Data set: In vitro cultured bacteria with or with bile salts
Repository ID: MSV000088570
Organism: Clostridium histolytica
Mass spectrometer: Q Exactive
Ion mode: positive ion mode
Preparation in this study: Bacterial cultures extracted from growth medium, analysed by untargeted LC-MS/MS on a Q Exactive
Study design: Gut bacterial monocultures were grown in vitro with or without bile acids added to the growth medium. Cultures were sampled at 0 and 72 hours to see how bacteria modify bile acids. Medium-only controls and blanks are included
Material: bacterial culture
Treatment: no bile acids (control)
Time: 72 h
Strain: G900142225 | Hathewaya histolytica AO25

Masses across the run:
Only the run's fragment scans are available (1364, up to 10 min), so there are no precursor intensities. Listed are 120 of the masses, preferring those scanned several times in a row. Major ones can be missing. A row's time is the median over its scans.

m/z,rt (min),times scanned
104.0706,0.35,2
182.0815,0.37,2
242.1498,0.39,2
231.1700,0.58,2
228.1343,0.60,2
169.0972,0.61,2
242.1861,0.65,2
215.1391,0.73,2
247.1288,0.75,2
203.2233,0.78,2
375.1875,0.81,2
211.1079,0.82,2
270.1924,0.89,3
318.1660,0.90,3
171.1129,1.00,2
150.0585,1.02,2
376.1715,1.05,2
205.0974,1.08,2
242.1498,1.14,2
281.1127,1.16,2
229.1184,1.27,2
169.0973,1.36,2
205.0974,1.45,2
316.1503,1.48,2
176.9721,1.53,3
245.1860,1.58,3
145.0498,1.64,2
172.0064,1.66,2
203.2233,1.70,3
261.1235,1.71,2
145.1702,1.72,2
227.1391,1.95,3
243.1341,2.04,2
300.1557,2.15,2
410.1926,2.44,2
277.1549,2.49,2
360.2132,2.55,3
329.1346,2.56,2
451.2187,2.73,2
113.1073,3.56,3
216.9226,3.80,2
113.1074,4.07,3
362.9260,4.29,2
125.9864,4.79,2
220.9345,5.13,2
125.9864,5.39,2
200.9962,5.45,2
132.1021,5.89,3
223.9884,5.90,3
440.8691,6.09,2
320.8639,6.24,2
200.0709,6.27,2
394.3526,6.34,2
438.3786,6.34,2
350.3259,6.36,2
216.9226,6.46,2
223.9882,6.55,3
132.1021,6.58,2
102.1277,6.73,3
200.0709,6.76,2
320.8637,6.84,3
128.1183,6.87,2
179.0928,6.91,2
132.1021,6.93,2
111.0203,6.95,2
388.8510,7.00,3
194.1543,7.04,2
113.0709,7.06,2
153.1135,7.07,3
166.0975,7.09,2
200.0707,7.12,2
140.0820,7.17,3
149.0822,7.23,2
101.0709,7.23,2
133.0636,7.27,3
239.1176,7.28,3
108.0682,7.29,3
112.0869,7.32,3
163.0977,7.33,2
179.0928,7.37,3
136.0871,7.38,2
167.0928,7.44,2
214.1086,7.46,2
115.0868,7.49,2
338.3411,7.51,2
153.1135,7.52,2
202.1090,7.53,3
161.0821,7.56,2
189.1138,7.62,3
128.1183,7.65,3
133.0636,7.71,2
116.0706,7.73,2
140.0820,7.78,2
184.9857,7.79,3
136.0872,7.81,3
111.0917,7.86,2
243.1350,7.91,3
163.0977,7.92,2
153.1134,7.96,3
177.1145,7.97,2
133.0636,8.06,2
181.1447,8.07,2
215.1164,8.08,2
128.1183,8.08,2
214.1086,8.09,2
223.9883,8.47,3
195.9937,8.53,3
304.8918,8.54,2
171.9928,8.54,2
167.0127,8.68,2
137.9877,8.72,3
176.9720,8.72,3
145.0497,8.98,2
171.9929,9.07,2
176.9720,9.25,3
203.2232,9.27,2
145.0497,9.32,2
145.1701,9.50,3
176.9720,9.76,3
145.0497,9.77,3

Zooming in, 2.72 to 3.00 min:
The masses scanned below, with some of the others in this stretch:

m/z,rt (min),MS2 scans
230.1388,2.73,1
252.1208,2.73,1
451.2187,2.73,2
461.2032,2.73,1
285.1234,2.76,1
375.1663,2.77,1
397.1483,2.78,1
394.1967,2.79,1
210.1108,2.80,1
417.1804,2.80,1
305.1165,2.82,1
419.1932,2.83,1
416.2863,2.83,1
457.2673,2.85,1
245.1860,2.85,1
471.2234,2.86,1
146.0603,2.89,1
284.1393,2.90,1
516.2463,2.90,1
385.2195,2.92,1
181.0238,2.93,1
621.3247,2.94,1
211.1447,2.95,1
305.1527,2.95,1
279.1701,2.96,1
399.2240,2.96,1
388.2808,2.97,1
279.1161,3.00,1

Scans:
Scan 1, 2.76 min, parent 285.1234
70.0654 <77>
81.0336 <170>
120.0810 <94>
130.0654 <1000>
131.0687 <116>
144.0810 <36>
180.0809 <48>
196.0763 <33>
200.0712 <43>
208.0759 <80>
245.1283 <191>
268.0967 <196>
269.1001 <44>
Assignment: Likely formula C16H16N2O3 ([M+H]+, ion C16H17N2O3+). (p = 0.90).
Annotated peaks: 268.0967 = C16H14NO3+ (loss of NH3); 208.0759 = C14H10NO+ (loss of C2H7NO2); 200.0712 = C12H10NO2+ (loss of C4H7NO); 180.0809 = C13H10N+; 130.0654 = C9H8N+; 120.0810 = C8H10N+; 81.0336 = C5H5O+; 70.0654 = C4H8N+

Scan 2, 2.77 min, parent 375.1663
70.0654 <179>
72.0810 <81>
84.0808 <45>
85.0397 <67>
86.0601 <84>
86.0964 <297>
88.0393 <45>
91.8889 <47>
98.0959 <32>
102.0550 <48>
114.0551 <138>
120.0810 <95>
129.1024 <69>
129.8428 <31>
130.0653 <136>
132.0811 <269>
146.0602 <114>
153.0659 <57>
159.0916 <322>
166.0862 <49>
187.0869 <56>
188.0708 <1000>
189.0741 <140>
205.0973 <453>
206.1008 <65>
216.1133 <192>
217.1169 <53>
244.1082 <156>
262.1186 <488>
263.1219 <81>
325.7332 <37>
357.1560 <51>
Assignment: Likely formula C18H22N4O5 ([M+H]+, ion C18H23N4O5+). (p = 1.00).
Possible structures for C18H22N4O5 [M+H]+ (probability): 0.22 CC(=O)NC(C)C(=O)NCC(=O)NC(Cc1c[nH]c2ccccc12)C(=O)O (in silico); 0.78 other
Annotated peaks: 357.1560 = C18H21N4O4+ (loss of H2O); 262.1186 = C13H16N3O3+; 244.1082 = C13H14N3O2+; 216.1133 = C12H14N3O+; 205.0973 = C11H13N2O2+; 188.0708 = C11H10NO2+; 187.0869 = C11H11N2O+; 166.0862 = C9H12NO2+; 159.0916 = C10H11N2+; 153.0659 = C7H9N2O2+; 146.0602 = C9H8NO+; 132.0811 = C9H10N+; 130.0653 = C9H8N+; 129.1024 = C6H13N2O+; 120.0810 = C8H10N+; 114.0551 = C5H8NO2+; 102.0550 = C4H8NO2+; 88.0393 = C3H6NO2+; 86.0964 = C5H12N+; 86.0601 = C4H8NO+; 85.0397 = C3H5N2O+; 84.0808 = C5H10N+; 72.0810 = C4H10N+; 70.0654 = C4H8N+

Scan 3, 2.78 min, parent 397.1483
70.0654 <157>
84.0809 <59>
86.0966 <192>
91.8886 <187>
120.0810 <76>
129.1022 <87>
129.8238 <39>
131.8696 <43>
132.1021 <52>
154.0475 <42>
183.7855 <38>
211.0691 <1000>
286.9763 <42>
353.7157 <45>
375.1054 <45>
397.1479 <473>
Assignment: Comes out with scan 2, and together they fit one molecule, C18H22N4O5, as [M+H]+ there and [M+Na]+ here. That would make the ion C18H22N4NaO5+.
Annotated peaks: 397.1479 = C18H22N4NaO5+ precursor; 211.0691 = C7H12N2NaO4+; 154.0475 = C5H9NNaO3+; 132.1021 = C6H14NO2+; 129.1022 = C6H13N2O+; 120.0810 = C8H10N+; 86.0966 = C5H12N+; 84.0809 = C5H10N+; 70.0654 = C4H8N+

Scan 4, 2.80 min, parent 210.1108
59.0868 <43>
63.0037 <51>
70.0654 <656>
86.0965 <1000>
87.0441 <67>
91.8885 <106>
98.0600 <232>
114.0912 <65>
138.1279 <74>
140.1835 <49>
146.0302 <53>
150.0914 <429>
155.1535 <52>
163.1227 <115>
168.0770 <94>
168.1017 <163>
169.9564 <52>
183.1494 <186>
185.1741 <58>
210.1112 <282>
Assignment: Tentative composition C9H17NNaO3+. This ion alone may not settle the call. (p = 0.74).
Annotated peaks: 210.1112 = C9H17NNaO3+ precursor; 168.1017 = C9H14NO2+; 150.0914 = C9H12NO+; 114.0912 = C6H12NO+ (loss of C3H5NaO2); 98.0600 = C5H8NO+; 87.0441 = C4H7O2+; 86.0965 = C5H12N+; 70.0654 = C4H8N+

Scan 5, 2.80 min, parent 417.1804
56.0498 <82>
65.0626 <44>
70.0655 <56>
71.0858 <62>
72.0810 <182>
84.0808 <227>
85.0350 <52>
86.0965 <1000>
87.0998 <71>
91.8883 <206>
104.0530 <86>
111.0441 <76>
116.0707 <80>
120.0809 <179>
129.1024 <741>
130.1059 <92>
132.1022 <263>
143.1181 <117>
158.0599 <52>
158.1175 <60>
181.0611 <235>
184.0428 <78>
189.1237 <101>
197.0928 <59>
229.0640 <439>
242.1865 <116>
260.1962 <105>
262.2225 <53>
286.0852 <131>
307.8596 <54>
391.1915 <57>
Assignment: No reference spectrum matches. Formula candidates: C17H29N4O6S+, score 0.16. Fragments with one fitting formula: 143.1181 C7H15N2O+, 132.1022 C6H14NO2+, 129.1024 C6H13N2O+, 120.0809 C8H10N+, 116.0707 C5H10NO2+, 111.0441 C6H7O2+, 86.0965 C5H12N+, 84.0808 C5H10N+, 72.0810 C4H10N+, 71.0858 C5H11+, 70.0655 C4H8N+, 56.0498 C3H6N+.

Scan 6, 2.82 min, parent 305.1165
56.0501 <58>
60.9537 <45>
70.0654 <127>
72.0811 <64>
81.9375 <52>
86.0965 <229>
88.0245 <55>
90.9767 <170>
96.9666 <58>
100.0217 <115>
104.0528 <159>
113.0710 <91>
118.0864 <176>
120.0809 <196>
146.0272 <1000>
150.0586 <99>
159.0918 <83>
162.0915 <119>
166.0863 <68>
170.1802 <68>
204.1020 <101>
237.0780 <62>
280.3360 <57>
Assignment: Likely formula C12H20N2O5S ([M+H]+, ion C12H21N2O5S+). (p = 0.91). Likely class: Carboxylic acids and derivatives.
Annotated peaks: 204.1020 = C12H14NO2+; 166.0863 = C9H12NO2+; 162.0915 = C10H12NO+; 159.0918 = C10H11N2+; 150.0586 = C5H12NO2S+; 146.0272 = C5H8NO2S+; 120.0809 = C8H10N+; 118.0864 = C5H12NO2+; 113.0710 = C5H9N2O+; 104.0528 = C4H10NS+; 100.0217 = C4H6NS+; 86.0965 = C5H12N+; 72.0811 = C4H10N+; 70.0654 = C4H8N+; 56.0501 = C3H6N+

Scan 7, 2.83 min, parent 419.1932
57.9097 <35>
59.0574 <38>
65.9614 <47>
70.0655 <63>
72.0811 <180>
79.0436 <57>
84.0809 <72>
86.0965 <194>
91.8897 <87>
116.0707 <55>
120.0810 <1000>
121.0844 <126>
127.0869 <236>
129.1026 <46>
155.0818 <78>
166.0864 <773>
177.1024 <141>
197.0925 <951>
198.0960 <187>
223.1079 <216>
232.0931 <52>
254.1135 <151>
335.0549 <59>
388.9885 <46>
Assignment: Likely formula C20H26N4O6 ([M+H]+, ion C20H27N4O6+). (p = 0.93).
Annotated peaks: 254.1135 = C11H16N3O4+; 232.0931 = C8H14N3O5+; 223.1079 = C11H15N2O3+; 197.0925 = C9H13N2O3+; 177.1024 = C10H13N2O+; 166.0864 = C9H12NO2+; 155.0818 = C7H11N2O2+; 129.1026 = C6H13N2O+; 127.0869 = C6H11N2O+; 120.0810 = C8H10N+; 116.0707 = C5H10NO2+; 86.0965 = C5H12N+; 84.0809 = C5H10N+; 72.0811 = C4H10N+; 70.0655 = C4H8N+

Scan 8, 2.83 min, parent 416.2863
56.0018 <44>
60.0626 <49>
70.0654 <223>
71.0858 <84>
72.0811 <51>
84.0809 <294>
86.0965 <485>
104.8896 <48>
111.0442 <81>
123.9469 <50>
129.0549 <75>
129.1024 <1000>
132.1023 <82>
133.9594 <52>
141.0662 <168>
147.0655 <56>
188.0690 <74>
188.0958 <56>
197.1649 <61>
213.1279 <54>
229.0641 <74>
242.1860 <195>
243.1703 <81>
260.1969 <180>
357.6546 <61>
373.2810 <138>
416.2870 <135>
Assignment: Tentative composition C19H38N5O5+. This ion alone may not settle the call. (p = 0.68).
Annotated peaks: 416.2870 = C19H38N5O5+ precursor; 373.2810 = C18H37N4O4+ (loss of HNCO); 260.1969 = C12H26N3O3+; 243.1703 = C12H23N2O3+; 242.1860 = C12H24N3O2+; 213.1279 = C15H17O+; 197.1649 = C11H21N2O+; 147.0655 = C6H11O4+; 141.0662 = C6H9N2O2+; 132.1023 = C6H14NO2+; 129.1024 = C6H13N2O+; 129.0549 = C6H9O3+; 111.0442 = C6H7O2+; 86.0965 = C5H12N+; 84.0809 = C5H10N+; 72.0811 = C4H10N+; 71.0858 = C5H11+; 70.0654 = C4H8N+

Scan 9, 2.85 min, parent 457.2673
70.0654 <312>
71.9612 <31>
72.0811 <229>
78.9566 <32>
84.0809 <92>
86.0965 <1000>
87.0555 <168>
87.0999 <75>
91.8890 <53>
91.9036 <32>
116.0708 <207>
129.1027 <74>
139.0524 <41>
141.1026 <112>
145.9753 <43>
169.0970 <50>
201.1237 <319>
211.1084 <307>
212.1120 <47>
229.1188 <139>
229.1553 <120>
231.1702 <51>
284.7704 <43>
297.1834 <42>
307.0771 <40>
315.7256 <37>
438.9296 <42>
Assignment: Likely formula C21H36N4O7 ([M+H]+, ion C21H37N4O7+). (p = 0.94).
Annotated peaks: 231.1702 = C11H23N2O3+; 229.1553 = C11H21N2O3+; 229.1188 = C10H17N2O4+; 211.1084 = C10H15N2O3+; 201.1237 = C9H17N2O3+; 169.0970 = C8H13N2O2+; 141.1026 = C7H13N2O+; 129.1027 = C6H13N2O+; 116.0708 = C5H10NO2+; 87.0555 = C3H7N2O+; 86.0965 = C5H12N+; 84.0809 = C5H10N+; 72.0811 = C4H10N+; 70.0654 = C4H8N+

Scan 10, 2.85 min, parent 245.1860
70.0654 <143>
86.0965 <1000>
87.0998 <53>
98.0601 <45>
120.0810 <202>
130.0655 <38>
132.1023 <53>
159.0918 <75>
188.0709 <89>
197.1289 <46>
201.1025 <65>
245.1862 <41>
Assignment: Likely formula C12H24N2O3 ([M+H]+, ion C12H25N2O3+). (p = 0.96). Likely class: Carboxylic acids and derivatives.
Possible structures for C12H24N2O3 [M+H]+ (probability): 0.08 Isoleucylisoleucine, CCC(C)C(N)C(=O)NC(C(=O)O)C(C)CC; 0.06 H-Leu-Ile-OH, CCC(C)C(NC(=O)C(N)CC(C)C)C(=O)O; 0.05 Leucylleucine, CC(C)CC(N)C(=O)NC(CC(C)C)C(=O)O; 0.04 H-Ile-Leu-OH, CCC(C)C(N)C(=O)NC(CC(C)C)C(=O)O; 0.77 other
Annotated peaks: 245.1862 = C12H25N2O3+ precursor; 197.1289 = C10H17N2O2+; 132.1023 = C6H14NO2+; 120.0810 = C8H10N+; 98.0601 = C5H8NO+; 86.0965 = C5H12N+; 70.0654 = C4H8N+

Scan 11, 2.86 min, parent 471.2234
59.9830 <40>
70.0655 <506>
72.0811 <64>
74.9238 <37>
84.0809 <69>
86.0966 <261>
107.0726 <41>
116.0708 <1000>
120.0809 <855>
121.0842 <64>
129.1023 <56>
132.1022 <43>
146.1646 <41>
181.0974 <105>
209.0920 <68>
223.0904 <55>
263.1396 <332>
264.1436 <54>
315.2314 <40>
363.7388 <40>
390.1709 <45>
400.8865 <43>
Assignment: Likely formula C24H30N4O6 ([M+H]+, ion C24H31N4O6+). (p = 0.93). Likely class: Polypeptides.
Possible structures (probability): 0.07 O=C1CCC(C(=O)N2CCCC2C(=O)NC(Cc2ccccc2)C(=O)N2CCCC2C(=O)O)N1 as [M+H]+ (in silico); 0.05 O=C1CCC(C(=O)N2CCCC2C(=O)N2CCCC2C(=O)NC(Cc2ccccc2)C(=O)O)N1 as [M+H]+ (in silico); 0.03 NC(CCC(=O)O)C(=O)N1CCCC1C(=O)NC(Cc1ccccc1)C(=O)N1CCCC1C(=O)O as [M+H-H2O]+ (in silico); 0.85 other
Annotated peaks: 263.1396 = C14H19N2O3+; 209.0920 = C10H13N2O3+; 181.0974 = C9H13N2O2+; 146.1646 = C7H20N3+; 132.1022 = C6H14NO2+; 129.1023 = C6H13N2O+; 120.0809 = C8H10N+; 116.0708 = C5H10NO2+; 86.0966 = C5H12N+; 84.0809 = C5H10N+; 72.0811 = C4H10N+; 70.0655 = C4H8N+

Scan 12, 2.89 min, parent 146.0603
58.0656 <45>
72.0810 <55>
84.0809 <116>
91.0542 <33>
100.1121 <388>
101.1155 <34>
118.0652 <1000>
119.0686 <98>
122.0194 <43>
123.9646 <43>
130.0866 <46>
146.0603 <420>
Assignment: Composition C9H8NO+; not identified further. (p = 1.00). Likely class: Indoles and derivatives.
Annotated peaks: 146.0603 = C9H8NO+ precursor; 118.0652 = C8H8N+ (loss of CO)

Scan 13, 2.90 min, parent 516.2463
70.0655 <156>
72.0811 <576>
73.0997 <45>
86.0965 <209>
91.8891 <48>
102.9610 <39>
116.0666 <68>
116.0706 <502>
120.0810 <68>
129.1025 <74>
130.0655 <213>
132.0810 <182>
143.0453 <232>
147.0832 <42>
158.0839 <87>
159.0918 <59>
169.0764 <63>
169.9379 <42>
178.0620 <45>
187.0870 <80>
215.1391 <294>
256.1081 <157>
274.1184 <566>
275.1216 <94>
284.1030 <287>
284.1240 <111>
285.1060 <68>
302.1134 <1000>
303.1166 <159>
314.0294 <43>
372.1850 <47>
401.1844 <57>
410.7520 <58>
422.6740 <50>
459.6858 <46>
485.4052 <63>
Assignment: Likely formula C25H33N5O7 ([M+H]+, ion C25H34N5O7+). (p = 0.95). Likely class: Polypeptides.
Possible structures for C25H33N5O7 [M+H]+ (probability): 0.22 CC(C)C(NC(=O)C(Cc1c[nH]c2ccccc12)NC(=O)C(N)CC(=O)O)C(=O)N1CCCC1C(=O)O (in silico); 0.78 other
Annotated peaks: 314.0294 = C15H8NO7+; 302.1134 = C15H16N3O4+; 284.1240 = C12H18N3O5+; 284.1030 = C15H14N3O3+; 274.1184 = C14H16N3O3+; 256.1081 = C14H14N3O2+; 215.1391 = C10H19N2O3+; 187.0870 = C11H11N2O+; 178.0620 = C8H8N3O2+; 169.0764 = C11H9N2+; 159.0918 = C10H11N2+; 143.0453 = C5H7N2O3+; 132.0810 = C9H10N+; 130.0655 = C9H8N+; 129.1025 = C6H13N2O+; 120.0810 = C8H10N+; 116.0706 = C5H10NO2+; 86.0965 = C5H12N+; 72.0811 = C4H10N+; 70.0655 = C4H8N+

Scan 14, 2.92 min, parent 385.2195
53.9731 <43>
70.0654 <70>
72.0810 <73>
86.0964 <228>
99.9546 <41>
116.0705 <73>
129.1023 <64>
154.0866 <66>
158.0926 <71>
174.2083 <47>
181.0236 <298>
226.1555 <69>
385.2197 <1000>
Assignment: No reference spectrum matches. No formula scored well. Fragments with one fitting formula: 158.0926 C6H12N3O2+, 154.0866 C8H12NO2+, 129.1023 C6H13N2O+, 116.0705 C5H10NO2+, 86.0964 C5H12N+, 72.0810 C4H10N+, 70.0654 C4H8N+.

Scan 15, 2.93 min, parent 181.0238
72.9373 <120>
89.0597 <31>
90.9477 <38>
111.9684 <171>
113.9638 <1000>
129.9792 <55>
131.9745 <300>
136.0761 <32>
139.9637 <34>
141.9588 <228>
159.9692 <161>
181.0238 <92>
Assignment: Likely inorganic or metal-containing ion. (p = 0.80)

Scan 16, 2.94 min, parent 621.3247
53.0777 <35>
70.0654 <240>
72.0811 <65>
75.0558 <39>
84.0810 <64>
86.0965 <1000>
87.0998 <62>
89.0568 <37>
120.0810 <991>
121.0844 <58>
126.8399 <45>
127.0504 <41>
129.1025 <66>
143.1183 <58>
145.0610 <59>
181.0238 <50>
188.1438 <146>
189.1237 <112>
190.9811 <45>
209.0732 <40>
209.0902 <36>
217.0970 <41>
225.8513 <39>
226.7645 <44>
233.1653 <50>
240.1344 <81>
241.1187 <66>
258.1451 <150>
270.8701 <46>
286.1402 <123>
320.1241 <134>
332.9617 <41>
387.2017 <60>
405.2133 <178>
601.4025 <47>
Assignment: Likely formula C29H44N6O9 ([M+H]+, ion C29H45N6O9+). (p = 0.95).
Annotated peaks: 320.1241 = C15H18N3O5+; 286.1402 = C12H20N3O5+; 258.1451 = C11H20N3O4+; 241.1187 = C11H17N2O4+; 240.1344 = C11H18N3O3+; 233.1653 = C14H21N2O+; 217.0970 = C12H13N2O2+; 189.1237 = C8H17N2O3+; 188.1438 = C13H18N+; 181.0238 = C7H5N2O4+; 145.0610 = C5H9N2O3+; 143.1183 = C7H15N2O+; 129.1025 = C6H13N2O+; 127.0504 = C5H7N2O2+; 120.0810 = C8H10N+; 86.0965 = C5H12N+; 84.0810 = C5H10N+; 72.0811 = C4H10N+; 70.0654 = C4H8N+

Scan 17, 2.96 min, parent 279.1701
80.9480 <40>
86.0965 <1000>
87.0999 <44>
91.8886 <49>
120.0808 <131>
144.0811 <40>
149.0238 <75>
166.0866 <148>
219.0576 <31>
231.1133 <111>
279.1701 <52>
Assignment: Likely formula C15H22N2O3 ([M+H]+, ion C15H23N2O3+). (p = 0.97). Likely class: Carboxylic acids and derivatives.
Possible structures for C15H22N2O3 [M+H]+ (probability): 0.21 H-Leu-Phe-OH, CC(C)CC(N)C(=O)NC(Cc1ccccc1)C(=O)O; 0.12 H-Ile-Phe, CCC(C)C(N)C(=O)NC(Cc1ccccc1)C(=O)O; 0.67 other
Annotated peaks: 279.1701 = C15H23N2O3+ precursor; 231.1133 = C13H15N2O2+; 166.0866 = C9H12NO2+; 149.0238 = C8H5O3+; 120.0808 = C8H10N+; 86.0965 = C5H12N+

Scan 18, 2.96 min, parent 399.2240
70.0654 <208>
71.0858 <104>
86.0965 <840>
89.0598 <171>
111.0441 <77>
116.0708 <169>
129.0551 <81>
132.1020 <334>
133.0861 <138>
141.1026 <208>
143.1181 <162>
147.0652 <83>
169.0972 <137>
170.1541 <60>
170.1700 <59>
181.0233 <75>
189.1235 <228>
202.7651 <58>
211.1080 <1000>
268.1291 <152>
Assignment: Composition C18H31N4O6+; not identified further. A better scan would help confirm this. (p = 0.95).
Annotated peaks: 268.1291 = C12H18N3O4+; 211.1080 = C10H15N2O3+; 189.1235 = C8H17N2O3+; 170.1541 = C10H20NO+; 169.0972 = C8H13N2O2+; 147.0652 = C6H11O4+; 143.1181 = C7H15N2O+; 141.1026 = C7H13N2O+; 133.0861 = C6H13O3+; 132.1020 = C6H14NO2+; 129.0551 = C6H9O3+; 116.0708 = C5H10NO2+; 111.0441 = C6H7O2+; 89.0598 = C4H9O2+; 86.0965 = C5H12N+; 71.0858 = C5H11+; 70.0654 = C4H8N+

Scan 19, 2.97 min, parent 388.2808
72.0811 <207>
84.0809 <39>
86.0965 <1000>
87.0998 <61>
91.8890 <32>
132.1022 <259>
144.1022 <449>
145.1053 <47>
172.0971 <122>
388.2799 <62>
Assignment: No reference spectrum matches. Formula candidates: C19H38N3O5+, score 0.62. Top candidate: [M+H]+ of C19H37N3O5. Assuming C19H38N3O5+: fragment formulas: 172.0971 C8H14NO3+, 144.1022 C7H14NO2+, 132.1022 C6H14NO2+, 86.0965 C5H12N+, 72.0811 C4H10N+.

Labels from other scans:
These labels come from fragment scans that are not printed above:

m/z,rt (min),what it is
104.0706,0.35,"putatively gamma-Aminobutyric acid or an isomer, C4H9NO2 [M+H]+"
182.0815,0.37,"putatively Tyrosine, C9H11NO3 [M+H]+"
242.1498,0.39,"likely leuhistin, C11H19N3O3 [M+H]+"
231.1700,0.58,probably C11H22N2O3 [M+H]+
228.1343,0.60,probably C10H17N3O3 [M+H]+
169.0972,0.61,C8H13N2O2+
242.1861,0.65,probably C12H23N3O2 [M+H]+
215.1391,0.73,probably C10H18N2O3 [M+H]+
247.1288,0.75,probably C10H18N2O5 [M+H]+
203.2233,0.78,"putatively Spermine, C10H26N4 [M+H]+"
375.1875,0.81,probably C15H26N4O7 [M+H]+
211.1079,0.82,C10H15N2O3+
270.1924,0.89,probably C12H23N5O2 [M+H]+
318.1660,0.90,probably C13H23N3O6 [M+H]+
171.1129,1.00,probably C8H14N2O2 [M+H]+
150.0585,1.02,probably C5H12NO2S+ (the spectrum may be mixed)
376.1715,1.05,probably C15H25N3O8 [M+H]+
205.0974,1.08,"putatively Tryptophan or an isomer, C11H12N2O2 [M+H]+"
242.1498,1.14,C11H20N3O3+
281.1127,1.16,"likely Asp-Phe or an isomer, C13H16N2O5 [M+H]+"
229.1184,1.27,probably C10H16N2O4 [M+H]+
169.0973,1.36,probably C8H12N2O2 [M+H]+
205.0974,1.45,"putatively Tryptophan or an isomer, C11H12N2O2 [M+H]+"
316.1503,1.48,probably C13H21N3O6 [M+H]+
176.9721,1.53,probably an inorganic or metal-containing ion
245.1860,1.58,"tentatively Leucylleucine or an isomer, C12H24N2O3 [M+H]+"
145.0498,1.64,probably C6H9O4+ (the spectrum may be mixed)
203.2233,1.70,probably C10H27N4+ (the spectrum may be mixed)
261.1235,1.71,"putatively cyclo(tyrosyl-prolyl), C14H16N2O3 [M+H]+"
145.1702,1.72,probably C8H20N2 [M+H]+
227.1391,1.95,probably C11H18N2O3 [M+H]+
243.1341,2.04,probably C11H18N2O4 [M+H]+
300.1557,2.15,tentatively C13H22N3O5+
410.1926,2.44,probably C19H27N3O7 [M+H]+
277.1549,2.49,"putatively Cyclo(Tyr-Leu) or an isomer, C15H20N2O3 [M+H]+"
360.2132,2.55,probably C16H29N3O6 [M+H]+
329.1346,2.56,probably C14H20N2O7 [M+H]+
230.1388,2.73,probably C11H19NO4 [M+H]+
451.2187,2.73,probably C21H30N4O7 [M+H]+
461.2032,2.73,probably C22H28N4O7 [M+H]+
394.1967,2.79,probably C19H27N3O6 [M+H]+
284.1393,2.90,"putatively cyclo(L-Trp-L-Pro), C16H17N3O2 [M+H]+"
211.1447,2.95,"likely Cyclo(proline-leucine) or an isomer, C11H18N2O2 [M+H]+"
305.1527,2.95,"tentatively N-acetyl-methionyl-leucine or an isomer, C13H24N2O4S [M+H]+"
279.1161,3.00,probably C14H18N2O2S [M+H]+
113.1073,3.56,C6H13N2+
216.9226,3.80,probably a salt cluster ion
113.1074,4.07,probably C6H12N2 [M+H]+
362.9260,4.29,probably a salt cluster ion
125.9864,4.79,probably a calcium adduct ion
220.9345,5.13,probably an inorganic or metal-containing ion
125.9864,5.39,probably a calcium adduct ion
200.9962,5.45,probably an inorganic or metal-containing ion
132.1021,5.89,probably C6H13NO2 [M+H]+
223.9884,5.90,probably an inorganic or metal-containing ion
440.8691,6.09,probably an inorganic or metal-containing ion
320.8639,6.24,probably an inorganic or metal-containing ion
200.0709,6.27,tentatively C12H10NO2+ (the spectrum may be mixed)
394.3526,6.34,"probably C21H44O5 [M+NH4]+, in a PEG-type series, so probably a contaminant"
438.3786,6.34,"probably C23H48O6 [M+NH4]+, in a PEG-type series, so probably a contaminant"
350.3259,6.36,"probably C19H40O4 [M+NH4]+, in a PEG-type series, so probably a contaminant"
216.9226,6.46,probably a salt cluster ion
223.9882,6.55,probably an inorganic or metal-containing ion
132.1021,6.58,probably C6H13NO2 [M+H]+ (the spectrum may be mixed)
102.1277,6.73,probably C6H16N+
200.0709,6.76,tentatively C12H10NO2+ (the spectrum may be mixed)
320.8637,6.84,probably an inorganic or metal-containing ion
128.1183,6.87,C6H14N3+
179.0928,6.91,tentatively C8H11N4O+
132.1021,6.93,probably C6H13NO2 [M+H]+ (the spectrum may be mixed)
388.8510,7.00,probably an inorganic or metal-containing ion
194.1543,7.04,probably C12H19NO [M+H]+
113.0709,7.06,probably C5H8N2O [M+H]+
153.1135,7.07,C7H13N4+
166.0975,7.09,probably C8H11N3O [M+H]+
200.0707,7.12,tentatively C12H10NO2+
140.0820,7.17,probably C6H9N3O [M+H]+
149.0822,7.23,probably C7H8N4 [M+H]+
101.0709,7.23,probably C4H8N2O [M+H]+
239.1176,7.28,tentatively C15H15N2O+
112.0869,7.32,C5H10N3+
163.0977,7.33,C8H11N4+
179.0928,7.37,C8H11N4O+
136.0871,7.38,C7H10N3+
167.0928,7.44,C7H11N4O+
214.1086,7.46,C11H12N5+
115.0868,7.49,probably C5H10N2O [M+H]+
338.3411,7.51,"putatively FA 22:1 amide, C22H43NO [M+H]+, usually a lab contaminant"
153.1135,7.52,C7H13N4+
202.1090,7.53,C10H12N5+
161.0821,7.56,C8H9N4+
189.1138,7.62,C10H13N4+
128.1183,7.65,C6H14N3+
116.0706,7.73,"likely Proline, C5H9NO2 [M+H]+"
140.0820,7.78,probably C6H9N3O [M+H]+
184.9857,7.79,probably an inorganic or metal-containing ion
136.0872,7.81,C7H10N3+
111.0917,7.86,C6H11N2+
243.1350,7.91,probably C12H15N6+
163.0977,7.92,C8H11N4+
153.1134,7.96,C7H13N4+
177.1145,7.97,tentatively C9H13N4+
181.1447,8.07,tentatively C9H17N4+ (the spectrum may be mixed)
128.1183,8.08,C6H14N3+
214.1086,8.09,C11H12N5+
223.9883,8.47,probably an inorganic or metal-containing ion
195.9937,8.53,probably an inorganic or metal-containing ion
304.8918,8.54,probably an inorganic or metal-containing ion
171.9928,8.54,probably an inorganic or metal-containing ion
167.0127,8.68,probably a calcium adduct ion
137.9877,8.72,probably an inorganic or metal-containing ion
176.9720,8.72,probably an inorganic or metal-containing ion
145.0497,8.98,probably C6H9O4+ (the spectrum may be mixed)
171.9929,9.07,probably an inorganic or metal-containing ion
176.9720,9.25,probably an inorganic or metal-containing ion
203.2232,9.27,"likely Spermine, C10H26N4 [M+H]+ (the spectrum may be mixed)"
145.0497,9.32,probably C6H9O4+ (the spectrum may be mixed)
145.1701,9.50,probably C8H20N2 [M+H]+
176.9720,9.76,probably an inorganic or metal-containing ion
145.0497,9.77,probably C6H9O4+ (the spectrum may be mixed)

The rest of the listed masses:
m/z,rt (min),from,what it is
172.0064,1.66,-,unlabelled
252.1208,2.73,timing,probably [M+Na]+ of the molecule that gives 230.1388 (C11H19NO4)
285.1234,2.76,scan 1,probably C16H16N2O3 [M+H]+
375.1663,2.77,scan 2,probably C18H22N4O5 [M+H]+
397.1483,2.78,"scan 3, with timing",probably [M+Na]+ of the molecule that gives 375.1663 (C18H22N4O5)
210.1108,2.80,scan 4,tentatively C9H17NNaO3+
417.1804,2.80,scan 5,unlabelled
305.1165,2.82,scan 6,probably C12H20N2O5S [M+H]+
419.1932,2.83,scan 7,probably C20H26N4O6 [M+H]+
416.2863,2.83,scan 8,tentatively C19H38N5O5+
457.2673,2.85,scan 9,probably C21H36N4O7 [M+H]+
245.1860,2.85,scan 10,probably C12H24N2O3 [M+H]+
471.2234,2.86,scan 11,probably C24H30N4O6 [M+H]+
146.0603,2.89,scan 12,C9H8NO+
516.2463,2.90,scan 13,probably C25H33N5O7 [M+H]+
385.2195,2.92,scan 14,unlabelled
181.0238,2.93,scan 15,probably an inorganic or metal-containing ion
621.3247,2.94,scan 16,probably C29H44N6O9 [M+H]+
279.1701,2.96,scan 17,probably C15H22N2O3 [M+H]+
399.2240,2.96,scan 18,probably C18H31N4O6+
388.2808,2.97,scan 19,unlabelled
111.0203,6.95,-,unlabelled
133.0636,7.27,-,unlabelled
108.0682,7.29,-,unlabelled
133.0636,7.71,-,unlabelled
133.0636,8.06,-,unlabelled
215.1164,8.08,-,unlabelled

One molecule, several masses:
- At 2.73 min, 2 masses probably come from one molecule, C11H19NO4: 230.1388 [M+H]+ and 252.1208 [M+Na]+.
- At 2.77 min, 2 masses probably come from one molecule, C18H22N4O5: 375.1663 [M+H]+ and 397.1483 [M+Na]+.